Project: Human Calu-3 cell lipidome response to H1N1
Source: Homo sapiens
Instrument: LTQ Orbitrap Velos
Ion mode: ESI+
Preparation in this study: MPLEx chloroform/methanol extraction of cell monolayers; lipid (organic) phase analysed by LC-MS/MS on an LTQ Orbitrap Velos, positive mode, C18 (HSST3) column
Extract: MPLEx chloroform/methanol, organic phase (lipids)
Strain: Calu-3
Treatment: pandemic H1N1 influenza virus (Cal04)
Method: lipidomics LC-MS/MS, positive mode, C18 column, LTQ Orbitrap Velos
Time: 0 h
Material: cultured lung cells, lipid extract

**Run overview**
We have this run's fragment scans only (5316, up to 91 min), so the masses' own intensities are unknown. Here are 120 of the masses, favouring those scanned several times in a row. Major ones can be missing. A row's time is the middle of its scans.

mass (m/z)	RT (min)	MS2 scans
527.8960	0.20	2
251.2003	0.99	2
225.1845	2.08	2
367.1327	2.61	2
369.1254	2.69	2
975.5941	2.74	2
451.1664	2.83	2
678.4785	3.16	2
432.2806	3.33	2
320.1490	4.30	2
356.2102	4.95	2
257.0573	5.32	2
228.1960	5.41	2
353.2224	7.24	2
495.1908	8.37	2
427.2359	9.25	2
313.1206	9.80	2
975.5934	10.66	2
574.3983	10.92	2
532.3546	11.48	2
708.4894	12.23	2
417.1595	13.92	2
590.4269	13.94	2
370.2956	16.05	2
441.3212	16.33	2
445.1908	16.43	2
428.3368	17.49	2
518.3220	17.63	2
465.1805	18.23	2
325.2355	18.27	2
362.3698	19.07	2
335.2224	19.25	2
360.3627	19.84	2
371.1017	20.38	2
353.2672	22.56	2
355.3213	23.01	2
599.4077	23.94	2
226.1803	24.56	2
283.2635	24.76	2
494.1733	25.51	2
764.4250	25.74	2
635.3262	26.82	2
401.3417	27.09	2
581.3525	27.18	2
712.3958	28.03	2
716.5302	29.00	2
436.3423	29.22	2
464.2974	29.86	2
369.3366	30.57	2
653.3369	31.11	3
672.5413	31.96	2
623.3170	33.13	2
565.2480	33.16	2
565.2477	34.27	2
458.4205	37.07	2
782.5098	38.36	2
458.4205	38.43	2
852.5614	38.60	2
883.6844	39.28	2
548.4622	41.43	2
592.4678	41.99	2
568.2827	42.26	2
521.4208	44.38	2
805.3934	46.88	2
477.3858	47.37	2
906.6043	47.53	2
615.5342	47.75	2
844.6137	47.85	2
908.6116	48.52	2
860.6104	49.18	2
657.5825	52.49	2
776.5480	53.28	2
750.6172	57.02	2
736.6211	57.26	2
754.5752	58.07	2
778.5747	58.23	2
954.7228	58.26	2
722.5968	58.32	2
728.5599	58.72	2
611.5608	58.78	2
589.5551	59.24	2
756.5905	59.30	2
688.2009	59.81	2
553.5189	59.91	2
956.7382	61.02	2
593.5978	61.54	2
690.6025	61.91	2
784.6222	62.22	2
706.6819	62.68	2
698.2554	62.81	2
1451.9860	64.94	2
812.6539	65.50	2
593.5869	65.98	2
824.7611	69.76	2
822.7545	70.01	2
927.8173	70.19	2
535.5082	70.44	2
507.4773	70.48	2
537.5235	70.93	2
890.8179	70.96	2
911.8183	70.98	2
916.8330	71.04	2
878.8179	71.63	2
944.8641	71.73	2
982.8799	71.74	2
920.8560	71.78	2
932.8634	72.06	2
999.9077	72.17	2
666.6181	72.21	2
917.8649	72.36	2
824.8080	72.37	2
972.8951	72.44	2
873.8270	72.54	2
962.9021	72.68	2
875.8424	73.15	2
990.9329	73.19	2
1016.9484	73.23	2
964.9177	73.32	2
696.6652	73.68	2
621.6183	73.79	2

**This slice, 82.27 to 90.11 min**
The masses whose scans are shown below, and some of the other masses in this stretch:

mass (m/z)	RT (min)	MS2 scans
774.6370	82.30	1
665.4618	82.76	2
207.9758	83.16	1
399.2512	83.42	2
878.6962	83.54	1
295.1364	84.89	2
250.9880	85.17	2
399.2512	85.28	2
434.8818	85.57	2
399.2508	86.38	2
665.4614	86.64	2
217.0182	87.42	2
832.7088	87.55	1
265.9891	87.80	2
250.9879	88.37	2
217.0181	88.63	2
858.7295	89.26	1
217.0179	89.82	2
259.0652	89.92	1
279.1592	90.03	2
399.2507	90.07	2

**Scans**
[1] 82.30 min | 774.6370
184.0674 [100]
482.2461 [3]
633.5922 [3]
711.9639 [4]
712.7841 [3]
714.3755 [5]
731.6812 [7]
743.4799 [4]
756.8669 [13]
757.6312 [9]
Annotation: Ion formula probably C44H89NO7P+. Some main peaks are unassigned, so the spectrum may be mixed.

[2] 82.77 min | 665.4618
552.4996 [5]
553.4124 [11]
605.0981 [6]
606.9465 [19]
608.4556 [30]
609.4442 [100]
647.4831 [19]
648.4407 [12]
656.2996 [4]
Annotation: Tentatively Tris(2,4-di-tert-butylphenyl)phosphate, CC(C)(C)c1ccc(OP(=O)(Oc2ccc(C(C)(C)C)cc2C(C)(C)C)Oc2ccc(C(C)(C)C)cc2C(C)(C)C)c(C(C)(C)C)c1 (C42H63O4P, [M+H]+). What was isolated is the M+2 isotope of that ion. (p = 0.52)

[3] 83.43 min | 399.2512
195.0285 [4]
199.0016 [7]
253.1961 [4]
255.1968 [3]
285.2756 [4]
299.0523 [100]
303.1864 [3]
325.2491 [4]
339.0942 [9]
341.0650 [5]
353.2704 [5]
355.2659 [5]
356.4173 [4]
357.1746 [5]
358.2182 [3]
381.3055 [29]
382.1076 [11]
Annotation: Ion formula probably C18H40O7P+. This scan alone may not settle the call.

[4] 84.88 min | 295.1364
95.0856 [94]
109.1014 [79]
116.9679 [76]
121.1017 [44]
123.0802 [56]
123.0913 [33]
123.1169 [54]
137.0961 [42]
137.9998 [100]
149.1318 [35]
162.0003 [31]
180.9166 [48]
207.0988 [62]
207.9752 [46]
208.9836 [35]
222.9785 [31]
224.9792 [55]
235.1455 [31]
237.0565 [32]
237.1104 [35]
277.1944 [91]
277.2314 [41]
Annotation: Fragments with one fitting formula: 149.1318 C11H17+, 137.0961 C9H13O+, 123.1169 C9H15+, 123.0913 C7H11N2+, 123.0802 C8H11O+, 121.1017 C9H13+, 109.1014 C8H13+, 95.0856 C7H11+.

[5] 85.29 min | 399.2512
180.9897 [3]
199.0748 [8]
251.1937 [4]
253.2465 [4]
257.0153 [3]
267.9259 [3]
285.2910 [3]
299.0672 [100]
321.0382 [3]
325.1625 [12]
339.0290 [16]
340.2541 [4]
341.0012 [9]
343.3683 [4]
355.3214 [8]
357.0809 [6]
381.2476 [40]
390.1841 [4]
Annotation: Ion formula probably C18H40O7P+. This scan alone may not settle the call. Some main peaks are unassigned, so the spectrum may be mixed.

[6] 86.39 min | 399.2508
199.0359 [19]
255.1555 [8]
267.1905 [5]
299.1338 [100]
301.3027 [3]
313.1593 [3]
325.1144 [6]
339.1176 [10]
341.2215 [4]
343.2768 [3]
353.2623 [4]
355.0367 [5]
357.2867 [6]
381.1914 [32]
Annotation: Ion formula C18H40O7P+; adduct and structure open. This scan alone may not settle the call. Some main peaks are unassigned, so the spectrum may be mixed.

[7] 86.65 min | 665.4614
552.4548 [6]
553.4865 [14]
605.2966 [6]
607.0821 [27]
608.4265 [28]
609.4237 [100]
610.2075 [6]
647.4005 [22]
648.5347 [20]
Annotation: Ion formula probably C42H64O4P+. What was isolated is the M+2 isotope of that ion.

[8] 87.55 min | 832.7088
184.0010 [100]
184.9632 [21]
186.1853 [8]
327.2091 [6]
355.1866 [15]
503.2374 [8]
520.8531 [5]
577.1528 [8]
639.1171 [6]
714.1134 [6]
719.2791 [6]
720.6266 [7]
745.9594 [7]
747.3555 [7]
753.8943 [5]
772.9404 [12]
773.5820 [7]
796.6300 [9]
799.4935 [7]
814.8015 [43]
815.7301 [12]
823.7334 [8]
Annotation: Ion formula probably C48H97NO7P+. What was isolated is the M+2 isotope of that ion. (p = 0.51)

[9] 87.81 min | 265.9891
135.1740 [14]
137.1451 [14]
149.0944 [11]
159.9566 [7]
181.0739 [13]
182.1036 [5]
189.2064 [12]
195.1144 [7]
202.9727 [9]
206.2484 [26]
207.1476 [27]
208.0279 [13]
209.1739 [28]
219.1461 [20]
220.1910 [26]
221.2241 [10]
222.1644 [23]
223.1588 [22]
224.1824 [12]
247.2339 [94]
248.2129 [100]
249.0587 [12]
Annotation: Likely inorganic or metal-containing ion. This scan alone may not settle the call. (p = 0.78)

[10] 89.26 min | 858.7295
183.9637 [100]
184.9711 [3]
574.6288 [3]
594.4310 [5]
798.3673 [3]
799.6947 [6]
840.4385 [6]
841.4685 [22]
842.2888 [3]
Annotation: Tentatively the lipid PC O-42:1 (C50H100NO7P, [M+H]+). This ion alone may not settle the call. (p = 0.61).
Assigned peaks:
  183.9637 C2H3NO7P+
  799.6947 C48H96O6P+

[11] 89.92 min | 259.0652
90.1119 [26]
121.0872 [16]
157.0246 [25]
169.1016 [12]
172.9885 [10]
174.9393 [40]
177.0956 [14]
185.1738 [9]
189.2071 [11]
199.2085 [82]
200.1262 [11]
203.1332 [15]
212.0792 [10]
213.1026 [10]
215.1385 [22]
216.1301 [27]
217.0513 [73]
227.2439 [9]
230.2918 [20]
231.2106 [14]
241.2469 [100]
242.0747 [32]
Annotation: Unknown.

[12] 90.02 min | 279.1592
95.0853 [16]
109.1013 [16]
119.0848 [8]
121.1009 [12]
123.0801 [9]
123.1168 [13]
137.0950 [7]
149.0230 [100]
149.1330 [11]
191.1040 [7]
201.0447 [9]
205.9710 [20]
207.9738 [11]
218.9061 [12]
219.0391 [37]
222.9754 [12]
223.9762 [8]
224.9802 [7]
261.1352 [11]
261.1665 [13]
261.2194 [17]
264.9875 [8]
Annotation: C16H23O4+; most likely C16H22O4 as [M+H]+. No structure assigned. (p = 0.89). Class: Benzene and substituted derivatives.
Possible structures for C16H22O4 [M+H]+ (probability):
  Dibutyl phthalate, CCCCOC(=O)c1ccccc1C(=O)OCCCC 0.07
  Octyl hydrogen phthalate, CCCCCCCCOC(=O)c1ccccc1C(=O)O 0.04
  none of these 0.89
Assigned peaks:
  95.0853 C7H11+
  109.1013 C8H13+
  119.0848 C9H11+
  121.1009 C9H13+
  123.0801 C8H11O+
  123.1168 C9H15+
  149.0230 C8H5O3+
  149.1330 C11H17+

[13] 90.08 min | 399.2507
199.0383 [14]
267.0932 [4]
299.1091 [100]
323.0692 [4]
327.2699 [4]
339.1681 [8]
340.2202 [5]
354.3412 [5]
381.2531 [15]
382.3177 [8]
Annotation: Ion formula probably C18H40O7P+. This scan alone may not settle the call.

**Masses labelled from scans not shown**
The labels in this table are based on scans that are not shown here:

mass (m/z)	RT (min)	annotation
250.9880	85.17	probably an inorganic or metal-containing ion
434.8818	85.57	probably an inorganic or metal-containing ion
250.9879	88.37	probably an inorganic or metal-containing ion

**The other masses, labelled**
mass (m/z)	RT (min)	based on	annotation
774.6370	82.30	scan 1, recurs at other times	tentatively C44H89NO7P+ (the spectrum may be mixed) (perhaps background, or a peak's tail)
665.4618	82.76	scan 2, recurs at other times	perhaps an isotope peak of C42H64O4P+ (perhaps background, or a peak's tail)
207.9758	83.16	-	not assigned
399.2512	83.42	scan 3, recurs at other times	tentatively C18H40O7P+ (perhaps background, or a peak's tail)
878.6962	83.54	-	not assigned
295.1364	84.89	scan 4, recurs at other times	not assigned (perhaps background, or a peak's tail)
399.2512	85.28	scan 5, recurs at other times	tentatively C18H40O7P+ (the spectrum may be mixed) (perhaps background, or a peak's tail)
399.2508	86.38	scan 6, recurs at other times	probably C18H40O7P+ (the spectrum may be mixed) (perhaps background, or a peak's tail)
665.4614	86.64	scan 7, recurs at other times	perhaps an isotope peak of C42H64O4P+ (perhaps background, or a peak's tail)
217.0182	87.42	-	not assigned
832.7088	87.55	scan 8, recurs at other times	perhaps an isotope peak of C48H97NO7P+ (perhaps background, or a peak's tail)
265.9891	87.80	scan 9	probably an inorganic or metal-containing ion
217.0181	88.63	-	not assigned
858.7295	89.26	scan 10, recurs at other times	tentatively PC O-42:1, C50H100NO7P [M+H]+ (perhaps background, or a peak's tail)
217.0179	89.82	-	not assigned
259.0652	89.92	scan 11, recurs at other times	not assigned (perhaps background, or a peak's tail)
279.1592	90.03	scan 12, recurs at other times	probably C16H22O4 [M+H]+ (perhaps background, or a peak's tail)
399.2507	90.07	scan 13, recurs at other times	tentatively C18H40O7P+ (perhaps background, or a peak's tail)